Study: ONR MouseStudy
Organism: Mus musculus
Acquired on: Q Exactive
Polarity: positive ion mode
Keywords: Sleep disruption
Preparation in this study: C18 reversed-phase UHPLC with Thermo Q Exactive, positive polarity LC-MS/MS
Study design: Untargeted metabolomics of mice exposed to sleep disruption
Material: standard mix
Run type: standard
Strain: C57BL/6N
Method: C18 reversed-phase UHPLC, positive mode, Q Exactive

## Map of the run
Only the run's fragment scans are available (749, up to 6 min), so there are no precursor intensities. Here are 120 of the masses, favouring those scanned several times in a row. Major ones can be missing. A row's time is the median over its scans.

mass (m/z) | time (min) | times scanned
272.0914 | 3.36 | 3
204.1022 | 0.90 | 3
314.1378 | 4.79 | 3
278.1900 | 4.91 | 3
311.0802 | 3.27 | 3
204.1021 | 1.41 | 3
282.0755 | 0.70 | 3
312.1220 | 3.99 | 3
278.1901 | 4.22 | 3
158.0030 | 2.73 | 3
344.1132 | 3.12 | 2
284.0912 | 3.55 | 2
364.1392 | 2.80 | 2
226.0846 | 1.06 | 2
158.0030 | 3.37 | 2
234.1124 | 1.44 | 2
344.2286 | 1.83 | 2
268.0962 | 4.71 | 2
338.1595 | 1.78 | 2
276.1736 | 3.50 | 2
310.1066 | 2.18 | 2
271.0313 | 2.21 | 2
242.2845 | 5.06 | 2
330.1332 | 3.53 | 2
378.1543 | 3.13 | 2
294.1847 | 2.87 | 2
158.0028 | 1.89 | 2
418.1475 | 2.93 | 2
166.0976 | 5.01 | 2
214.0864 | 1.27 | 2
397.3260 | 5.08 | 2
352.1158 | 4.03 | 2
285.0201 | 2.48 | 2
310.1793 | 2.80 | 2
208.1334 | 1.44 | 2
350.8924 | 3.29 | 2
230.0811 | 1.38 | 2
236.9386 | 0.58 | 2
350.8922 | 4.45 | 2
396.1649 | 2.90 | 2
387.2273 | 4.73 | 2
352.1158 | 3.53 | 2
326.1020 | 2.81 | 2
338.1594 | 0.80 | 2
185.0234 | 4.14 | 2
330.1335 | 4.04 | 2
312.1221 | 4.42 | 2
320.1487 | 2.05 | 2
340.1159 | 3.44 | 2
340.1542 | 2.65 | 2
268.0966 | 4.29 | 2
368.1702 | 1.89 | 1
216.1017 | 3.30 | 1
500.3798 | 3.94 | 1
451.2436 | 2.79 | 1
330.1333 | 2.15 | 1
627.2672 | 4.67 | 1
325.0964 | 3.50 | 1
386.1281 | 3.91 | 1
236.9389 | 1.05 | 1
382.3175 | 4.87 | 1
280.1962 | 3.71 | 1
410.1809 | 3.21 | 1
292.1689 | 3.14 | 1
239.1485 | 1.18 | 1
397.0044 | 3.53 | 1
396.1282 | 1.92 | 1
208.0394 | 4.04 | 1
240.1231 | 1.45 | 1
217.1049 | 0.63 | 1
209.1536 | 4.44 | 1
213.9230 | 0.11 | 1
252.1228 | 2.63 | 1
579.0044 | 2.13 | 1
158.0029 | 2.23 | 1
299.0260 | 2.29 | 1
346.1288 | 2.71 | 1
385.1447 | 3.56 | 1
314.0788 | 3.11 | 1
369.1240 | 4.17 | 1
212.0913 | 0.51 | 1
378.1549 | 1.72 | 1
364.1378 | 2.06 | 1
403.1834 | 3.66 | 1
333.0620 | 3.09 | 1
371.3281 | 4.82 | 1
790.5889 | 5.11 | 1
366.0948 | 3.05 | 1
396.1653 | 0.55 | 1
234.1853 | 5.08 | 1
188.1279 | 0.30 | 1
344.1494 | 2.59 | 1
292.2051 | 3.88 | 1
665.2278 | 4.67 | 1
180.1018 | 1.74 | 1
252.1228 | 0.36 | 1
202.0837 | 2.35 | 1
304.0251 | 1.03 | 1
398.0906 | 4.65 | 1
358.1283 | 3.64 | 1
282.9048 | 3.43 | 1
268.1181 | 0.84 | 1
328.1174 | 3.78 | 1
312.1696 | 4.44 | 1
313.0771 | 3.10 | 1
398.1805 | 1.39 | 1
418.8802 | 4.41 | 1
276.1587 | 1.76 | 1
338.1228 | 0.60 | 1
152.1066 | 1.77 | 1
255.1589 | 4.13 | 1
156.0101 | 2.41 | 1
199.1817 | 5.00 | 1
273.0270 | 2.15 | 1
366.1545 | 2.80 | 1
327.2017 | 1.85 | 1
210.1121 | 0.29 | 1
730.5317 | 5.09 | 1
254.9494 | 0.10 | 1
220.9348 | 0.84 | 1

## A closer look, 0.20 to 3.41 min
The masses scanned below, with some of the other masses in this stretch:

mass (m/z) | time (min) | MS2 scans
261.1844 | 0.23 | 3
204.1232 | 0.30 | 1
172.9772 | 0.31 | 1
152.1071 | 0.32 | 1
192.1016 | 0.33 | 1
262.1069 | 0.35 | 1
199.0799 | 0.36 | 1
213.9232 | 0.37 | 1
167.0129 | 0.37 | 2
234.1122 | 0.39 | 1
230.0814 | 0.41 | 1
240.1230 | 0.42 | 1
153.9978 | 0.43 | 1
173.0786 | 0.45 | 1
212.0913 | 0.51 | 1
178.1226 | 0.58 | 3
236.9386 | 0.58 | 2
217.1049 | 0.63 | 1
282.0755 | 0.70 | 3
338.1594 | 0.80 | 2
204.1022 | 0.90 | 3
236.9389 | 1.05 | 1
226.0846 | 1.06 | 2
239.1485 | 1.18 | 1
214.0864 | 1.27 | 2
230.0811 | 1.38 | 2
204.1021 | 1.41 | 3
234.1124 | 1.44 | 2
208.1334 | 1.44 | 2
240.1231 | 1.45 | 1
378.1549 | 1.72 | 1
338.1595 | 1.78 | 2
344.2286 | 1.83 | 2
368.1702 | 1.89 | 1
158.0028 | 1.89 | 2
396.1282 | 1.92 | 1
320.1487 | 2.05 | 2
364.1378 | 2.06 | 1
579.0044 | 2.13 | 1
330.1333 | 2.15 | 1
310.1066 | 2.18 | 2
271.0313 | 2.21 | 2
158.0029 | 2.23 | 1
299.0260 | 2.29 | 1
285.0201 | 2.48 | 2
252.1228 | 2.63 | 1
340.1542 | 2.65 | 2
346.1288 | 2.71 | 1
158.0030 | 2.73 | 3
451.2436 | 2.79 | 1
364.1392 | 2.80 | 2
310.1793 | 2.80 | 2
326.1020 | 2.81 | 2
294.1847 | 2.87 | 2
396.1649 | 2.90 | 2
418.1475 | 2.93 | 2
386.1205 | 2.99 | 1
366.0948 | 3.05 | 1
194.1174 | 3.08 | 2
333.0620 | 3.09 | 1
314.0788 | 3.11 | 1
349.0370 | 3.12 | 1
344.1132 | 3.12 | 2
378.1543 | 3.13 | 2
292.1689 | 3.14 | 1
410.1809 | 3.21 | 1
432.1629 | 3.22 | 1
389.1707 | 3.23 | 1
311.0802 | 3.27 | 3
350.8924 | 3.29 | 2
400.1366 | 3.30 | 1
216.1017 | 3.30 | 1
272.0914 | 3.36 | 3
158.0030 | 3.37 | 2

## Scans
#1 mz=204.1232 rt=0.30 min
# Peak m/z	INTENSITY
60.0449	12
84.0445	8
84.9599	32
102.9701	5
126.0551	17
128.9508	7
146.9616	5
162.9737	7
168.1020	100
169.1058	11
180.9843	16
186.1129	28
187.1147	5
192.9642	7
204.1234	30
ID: Best ion formula, uncertain: C9H18NO4+. Class: Carboxylic acids and derivatives. This scan alone may not settle the call.
Assigned peaks:
60.0449: C2H6NO+ loss of C7H12O3
84.0445: C4H6NO+ loss of C5H12O3
126.0551: C6H8NO2+
168.1020: C9H14NO2+ loss of 2 H2O
186.1129: C9H16NO3+ loss of H2O
204.1234: precursor

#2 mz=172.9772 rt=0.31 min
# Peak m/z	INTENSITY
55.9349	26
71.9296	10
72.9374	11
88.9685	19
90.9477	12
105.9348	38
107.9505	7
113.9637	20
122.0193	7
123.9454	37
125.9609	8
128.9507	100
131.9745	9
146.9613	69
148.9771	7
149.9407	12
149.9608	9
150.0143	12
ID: Likely inorganic or metal-containing ion.

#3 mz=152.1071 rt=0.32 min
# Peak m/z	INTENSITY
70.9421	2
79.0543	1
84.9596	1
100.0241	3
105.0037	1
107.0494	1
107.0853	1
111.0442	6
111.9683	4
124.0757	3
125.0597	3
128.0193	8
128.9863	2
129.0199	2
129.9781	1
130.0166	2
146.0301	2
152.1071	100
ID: Best ion formula, uncertain: C9H14NO+. Another ion of the same compound would help confirm this.

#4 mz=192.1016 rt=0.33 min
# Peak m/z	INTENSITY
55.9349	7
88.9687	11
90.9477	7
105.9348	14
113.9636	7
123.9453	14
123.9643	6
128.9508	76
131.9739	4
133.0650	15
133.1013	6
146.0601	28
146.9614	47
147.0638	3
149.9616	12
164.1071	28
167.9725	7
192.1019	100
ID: The ion is C11H14NO2+. Another ion of the same compound would help confirm this.

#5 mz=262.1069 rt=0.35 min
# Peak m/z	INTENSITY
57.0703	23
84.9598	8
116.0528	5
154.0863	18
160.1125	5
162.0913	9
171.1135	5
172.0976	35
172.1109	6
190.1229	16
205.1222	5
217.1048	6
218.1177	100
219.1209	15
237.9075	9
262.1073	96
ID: Likely formula C14H15NO4 ([M+H]+, ion C14H16NO4+).
Possible structures for C14H15NO4 [M+H]+ (probability):
C=C1CCn2c1cc1c(c2=O)COC(=O)C1(O)CC 0.49
CCC1(C)C(=O)OCc2c1cc1n(c2=O)CCC1=O 0.06
other 0.45
Assigned peaks:
57.0703: C4H9+
154.0863: C8H12NO2+ loss of C6H4O2
160.1125: C11H14N+ loss of C3H2O4
162.0913: C10H12NO+ loss of C4H4O3
190.1229: C12H16NO+ loss of C2O3
218.1177: C13H16NO2+ loss of CO2
262.1073: precursor

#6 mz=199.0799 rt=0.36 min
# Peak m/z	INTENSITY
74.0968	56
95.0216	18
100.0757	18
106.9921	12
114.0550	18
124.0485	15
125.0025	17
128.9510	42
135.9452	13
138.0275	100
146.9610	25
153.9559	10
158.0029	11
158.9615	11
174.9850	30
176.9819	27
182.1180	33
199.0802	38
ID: Best ion formula, uncertain: C5H12N4NaO3+.

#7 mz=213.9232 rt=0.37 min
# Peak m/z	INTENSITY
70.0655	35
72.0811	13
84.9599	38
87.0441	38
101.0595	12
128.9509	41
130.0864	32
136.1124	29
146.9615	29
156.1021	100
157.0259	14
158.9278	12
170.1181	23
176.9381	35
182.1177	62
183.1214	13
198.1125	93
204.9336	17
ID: Likely inorganic or metal-containing ion. This scan alone may not settle the call.

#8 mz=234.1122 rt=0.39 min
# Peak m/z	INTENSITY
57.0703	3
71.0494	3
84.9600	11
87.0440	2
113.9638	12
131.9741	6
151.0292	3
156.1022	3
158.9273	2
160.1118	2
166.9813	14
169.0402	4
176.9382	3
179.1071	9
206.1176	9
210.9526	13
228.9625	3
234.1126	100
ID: The ion is C13H16NO3+. Another ion of the same compound would help confirm this.

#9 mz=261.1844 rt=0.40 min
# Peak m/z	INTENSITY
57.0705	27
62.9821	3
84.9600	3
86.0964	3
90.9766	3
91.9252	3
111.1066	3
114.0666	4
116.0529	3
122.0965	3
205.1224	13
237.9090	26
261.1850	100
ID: Mass differences fit C4H8 to 205.1224.

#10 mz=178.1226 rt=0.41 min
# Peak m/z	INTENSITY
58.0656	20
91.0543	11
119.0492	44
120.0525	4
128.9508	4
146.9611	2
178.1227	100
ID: Likely trimethyl(phenacyl)azanium, C[N+](C)(C)CC(=O)c1ccccc1 (C11H16NO, [M]+). This scan alone may not settle the call.
Possible structures for C11H16NO [M]+ (probability):
trimethyl(phenacyl)azanium, C[N+](C)(C)CC(=O)c1ccccc1 0.72
other 0.28
Assigned peaks:
58.0656: C3H8N+ dimethyliminium
91.0543: C7H7+ loss of C4H9NO
119.0492: C8H7O+ (*CC(=O)c1ccccc1)
178.1227: precursor

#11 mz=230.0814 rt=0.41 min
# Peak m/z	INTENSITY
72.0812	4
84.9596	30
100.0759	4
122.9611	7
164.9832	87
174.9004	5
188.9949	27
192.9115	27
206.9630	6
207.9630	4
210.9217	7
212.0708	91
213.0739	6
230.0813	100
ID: Best ion formula, uncertain: C13H12NO3+. This scan alone may not settle the call.

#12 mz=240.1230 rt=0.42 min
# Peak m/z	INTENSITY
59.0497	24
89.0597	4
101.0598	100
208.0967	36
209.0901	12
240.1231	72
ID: Likely formula C12H17NO4 ([M+H]+, ion C12H18NO4+). This scan alone may not settle the call.
Possible structures for C12H17NO4 [M+H]+ (probability):
CN=CC1=C(O)CC(C)(C)C(C(=O)OC)C1=O 0.07
COC(=O)C1C(=O)C(C(C)=N)=C(O)CC1(C)C 0.03
other 0.90
Assigned peaks:
59.0497: C3H7O+ loss of C9H11NO3
89.0597: C4H9O2+ loss of C8H9NO2
101.0598: C5H9O2+ loss of C7H9NO2
208.0967: C11H14NO3+ loss of CH4O
240.1231: precursor

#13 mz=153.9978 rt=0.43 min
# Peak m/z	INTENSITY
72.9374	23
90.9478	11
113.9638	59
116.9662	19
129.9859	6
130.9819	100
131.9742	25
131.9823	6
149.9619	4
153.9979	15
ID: Likely inorganic or metal-containing ion.

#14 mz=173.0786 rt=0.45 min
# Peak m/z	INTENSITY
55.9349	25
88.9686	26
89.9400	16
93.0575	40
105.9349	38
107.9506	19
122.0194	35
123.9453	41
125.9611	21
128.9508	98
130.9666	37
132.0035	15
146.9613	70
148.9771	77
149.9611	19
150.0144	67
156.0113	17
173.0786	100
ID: Best ion formula, uncertain: C6H14NaO4+. The call may need more than this one scan. Much of the strong signal is not assigned to this ion.

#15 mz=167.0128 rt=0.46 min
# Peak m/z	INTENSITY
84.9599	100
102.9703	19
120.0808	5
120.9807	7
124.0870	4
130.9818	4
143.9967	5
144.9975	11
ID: Likely inorganic or metal-containing ion.

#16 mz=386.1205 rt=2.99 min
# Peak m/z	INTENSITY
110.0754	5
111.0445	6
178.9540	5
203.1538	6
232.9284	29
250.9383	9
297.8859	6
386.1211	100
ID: Best ion formula, uncertain: C18H21NNaO7+. Another ion of the same compound would help confirm this.

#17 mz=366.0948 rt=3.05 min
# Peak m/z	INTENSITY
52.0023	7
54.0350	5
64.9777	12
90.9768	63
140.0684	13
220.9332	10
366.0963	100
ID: Best ion formula, uncertain: C18H17NNaO6+. Another ion of the same compound would help confirm this.

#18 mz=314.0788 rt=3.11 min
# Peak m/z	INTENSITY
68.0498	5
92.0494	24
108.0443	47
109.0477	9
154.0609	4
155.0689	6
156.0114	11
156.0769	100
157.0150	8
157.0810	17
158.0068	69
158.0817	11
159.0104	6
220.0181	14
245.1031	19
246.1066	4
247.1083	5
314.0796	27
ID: Not annotated.

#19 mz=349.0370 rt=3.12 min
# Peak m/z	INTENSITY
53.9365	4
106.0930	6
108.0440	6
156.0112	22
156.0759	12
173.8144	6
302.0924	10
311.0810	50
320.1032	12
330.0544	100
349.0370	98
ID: Best ion formula, uncertain: C12H14KN4O4S+. Much of the strong signal is not assigned to this ion.

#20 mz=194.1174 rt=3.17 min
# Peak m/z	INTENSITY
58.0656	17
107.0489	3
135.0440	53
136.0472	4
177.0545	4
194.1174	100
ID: [M]+ of C11H16NO2; best candidate, uncertain: (4-carboxyphenyl)methyl-trimethylazanium, C[N+](C)(C)Cc1ccc(C(=O)O)cc1.
Possible structures for C11H16NO2 [M]+ (probability):
(4-carboxyphenyl)methyl-trimethylazanium, C[N+](C)(C)Cc1ccc(C(=O)O)cc1 0.56
(3-carboxyphenyl)methyl-trimethylazanium, C[N+](C)(C)Cc1cccc(C(=O)O)c1 0.06
other 0.38
Assigned peaks:
58.0656: C3H8N+ loss of C8H8O2
107.0489: C7H7O+ loss of C4H9NO
135.0440: C8H7O2+ loss of C3H9N
194.1174: precursor

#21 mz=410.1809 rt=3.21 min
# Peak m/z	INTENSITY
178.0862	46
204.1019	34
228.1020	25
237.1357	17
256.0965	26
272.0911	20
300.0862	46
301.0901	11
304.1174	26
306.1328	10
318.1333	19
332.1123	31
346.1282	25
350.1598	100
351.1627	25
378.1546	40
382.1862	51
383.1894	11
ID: Likely formula C20H27NO8 ([M+H]+, ion C20H28NO8+).
Assigned peaks:
178.0862: C10H12NO2+
204.1019: C12H14NO2+
228.1020: C14H14NO2+ loss of C6H14O6
237.1357: C13H19NO3+•
304.1174: C16H18NO5+ loss of C4H10O3
306.1328: C16H20NO5+ loss of C4H8O3
318.1333: C17H20NO5+ loss of C3H8O3
332.1123: C17H18NO6+
346.1282: C18H20NO6+
350.1598: C18H24NO6+ loss of C2H4O2
378.1546: C19H24NO7+ loss of CH4O
382.1862: C19H28NO7+ loss of CO

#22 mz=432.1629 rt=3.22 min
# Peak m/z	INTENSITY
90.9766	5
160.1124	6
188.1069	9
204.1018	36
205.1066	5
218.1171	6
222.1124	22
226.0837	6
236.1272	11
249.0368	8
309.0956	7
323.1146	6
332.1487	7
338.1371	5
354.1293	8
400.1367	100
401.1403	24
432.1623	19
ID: Elutes with scan 21, and together they fit one molecule, C20H27NO8, as [M+H]+ there and [M+Na]+ here. Going by this scan only: Best ion formula, uncertain: C22H26NO8+. This scan alone may not settle the call.
Assigned peaks:
160.1124: C11H14N+
188.1069: C12H14NO+
204.1018: C12H14NO2+
218.1171: C13H16NO2+
222.1124: C12H16NO3+
236.1272: C13H18NO3+ loss of C9H8O5
309.0956: C15H17O7+ loss of C7H9NO
332.1487: C18H22NO5+ loss of C4H4O3
338.1371: C20H20NO4+ loss of C2H6O4
400.1367: C21H22NO7+ loss of CH4O
432.1623: precursor

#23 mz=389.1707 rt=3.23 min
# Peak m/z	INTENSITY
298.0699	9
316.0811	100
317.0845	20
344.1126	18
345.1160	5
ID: Mass differences fit C2H7N to 344.1126. Formula candidates: C20H25N2O6+, score 0.40.

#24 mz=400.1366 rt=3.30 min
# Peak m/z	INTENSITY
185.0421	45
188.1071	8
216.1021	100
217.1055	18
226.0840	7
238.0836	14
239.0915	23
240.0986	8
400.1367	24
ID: Likely formula C19H23NO7 ([M+Na]+, ion C19H23NNaO7+).
Assigned peaks:
185.0421: C6H10NaO5+
188.1071: C12H14NO+
216.1021: C13H14NO2+ loss of C6H9NaO5
226.0840: C12H13NNaO2+ loss of C7H10O5
238.0836: C13H13NNaO2+ loss of C6H10O5
239.0915: C12H15O5+ loss of C7H8NNaO2
240.0986: C13H15NNaO2+ loss of C6H8O5
400.1367: precursor

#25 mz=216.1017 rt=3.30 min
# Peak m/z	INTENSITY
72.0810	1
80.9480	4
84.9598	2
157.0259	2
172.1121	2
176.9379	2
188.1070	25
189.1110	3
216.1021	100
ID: Likely formula C13H13NO2 ([M+H]+, ion C13H14NO2+).
Assigned peaks:
172.1121: C12H14N+ loss of CO2
188.1070: C12H14NO+ loss of CO
216.1021: precursor

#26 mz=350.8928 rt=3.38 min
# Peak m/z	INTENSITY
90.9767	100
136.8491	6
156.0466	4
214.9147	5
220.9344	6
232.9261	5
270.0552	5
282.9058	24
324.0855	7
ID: Likely inorganic or metal-containing ion.

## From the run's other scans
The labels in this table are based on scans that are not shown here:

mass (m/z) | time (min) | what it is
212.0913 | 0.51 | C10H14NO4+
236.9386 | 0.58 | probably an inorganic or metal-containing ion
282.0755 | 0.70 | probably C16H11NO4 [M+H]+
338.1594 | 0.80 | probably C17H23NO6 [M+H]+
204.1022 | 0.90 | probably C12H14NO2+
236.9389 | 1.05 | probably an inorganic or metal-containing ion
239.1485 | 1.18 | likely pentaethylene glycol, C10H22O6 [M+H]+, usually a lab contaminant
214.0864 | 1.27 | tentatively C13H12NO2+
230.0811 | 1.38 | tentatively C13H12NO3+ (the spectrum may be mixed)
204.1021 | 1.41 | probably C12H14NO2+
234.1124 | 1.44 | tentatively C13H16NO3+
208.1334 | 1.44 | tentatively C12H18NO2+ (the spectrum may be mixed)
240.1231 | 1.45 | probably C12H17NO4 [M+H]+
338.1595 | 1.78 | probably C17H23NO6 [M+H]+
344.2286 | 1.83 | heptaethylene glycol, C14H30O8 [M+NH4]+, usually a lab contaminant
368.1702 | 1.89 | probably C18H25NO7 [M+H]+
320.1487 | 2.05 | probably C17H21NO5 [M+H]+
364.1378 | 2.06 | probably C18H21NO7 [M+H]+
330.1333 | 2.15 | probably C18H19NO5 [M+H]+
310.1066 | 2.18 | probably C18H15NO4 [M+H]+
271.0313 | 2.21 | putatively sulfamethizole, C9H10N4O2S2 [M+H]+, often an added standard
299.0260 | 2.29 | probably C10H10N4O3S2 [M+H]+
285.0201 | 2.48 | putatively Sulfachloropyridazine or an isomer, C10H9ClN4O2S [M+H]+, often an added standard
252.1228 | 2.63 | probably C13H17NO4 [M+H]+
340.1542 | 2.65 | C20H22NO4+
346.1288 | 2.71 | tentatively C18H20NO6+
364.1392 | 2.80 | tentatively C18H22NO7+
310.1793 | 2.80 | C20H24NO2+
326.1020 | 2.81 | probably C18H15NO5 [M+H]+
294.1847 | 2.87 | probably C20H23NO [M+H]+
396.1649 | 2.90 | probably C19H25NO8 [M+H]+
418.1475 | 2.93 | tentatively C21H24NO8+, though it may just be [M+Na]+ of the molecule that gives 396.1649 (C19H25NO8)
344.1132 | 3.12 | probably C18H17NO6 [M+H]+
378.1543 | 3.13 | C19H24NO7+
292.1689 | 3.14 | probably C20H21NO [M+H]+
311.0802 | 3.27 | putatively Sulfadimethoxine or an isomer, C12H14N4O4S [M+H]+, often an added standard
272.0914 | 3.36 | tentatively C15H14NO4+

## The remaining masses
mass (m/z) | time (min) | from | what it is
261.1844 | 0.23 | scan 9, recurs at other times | unassigned (perhaps background, or a peak's tail)
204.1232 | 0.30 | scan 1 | tentatively C9H18NO4+
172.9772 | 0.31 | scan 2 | probably an inorganic or metal-containing ion
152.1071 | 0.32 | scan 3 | tentatively C9H14NO+
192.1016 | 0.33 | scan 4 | probably C11H14NO2+
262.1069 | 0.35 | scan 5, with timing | probably C14H15NO4 [M+H]+, though it may just be [M+Na]+ of the molecule that gives 240.1230 (C12H17NO4)
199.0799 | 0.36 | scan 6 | tentatively C5H12N4NaO3+
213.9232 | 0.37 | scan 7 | probably an inorganic or metal-containing ion
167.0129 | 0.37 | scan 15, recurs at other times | probably an inorganic or metal-containing ion (perhaps background, or a peak's tail)
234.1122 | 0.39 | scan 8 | probably C13H16NO3+
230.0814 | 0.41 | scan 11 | tentatively C13H12NO3+
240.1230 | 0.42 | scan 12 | probably C12H17NO4 [M+H]+
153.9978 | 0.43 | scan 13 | probably an inorganic or metal-containing ion
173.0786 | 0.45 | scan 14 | tentatively C6H14NaO4+ (the spectrum may be mixed)
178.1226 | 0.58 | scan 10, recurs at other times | likely trimethyl(phenacyl)azanium, C11H16NO [M]+ (perhaps background, or a peak's tail)
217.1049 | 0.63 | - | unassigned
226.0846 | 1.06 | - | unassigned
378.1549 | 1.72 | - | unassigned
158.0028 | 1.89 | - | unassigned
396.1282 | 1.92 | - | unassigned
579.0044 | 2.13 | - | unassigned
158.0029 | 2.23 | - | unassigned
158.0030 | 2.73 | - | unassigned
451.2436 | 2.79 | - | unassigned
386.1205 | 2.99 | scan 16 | tentatively C18H21NNaO7+
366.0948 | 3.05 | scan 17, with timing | probably [M+Na]+ of the molecule that gives 344.1132 (C18H17NO6)
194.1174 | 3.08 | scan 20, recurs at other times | tentatively (4-carboxyphenyl)methyl-trimethylazanium, C11H16NO2 [M]+, usually a lab contaminant (perhaps background, or a peak's tail)
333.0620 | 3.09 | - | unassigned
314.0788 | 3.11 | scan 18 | unassigned
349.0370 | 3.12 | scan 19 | tentatively C12H14KN4O4S+ (the spectrum may be mixed)
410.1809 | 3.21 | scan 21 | probably C20H27NO8 [M+H]+
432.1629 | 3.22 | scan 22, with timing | tentatively C22H26NO8+, though it may just be [M+Na]+ of the molecule that gives 410.1809 (C20H27NO8)
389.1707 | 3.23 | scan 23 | unassigned
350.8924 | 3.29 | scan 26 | probably an inorganic or metal-containing ion
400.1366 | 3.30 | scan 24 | probably C19H23NO7 [M+Na]+
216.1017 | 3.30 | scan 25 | probably C13H13NO2 [M+H]+
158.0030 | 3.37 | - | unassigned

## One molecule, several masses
- At 3.12 min, 2 masses probably come from one molecule, C18H17NO6: 344.1132 [M+H]+ and 366.0948 [M+Na]+.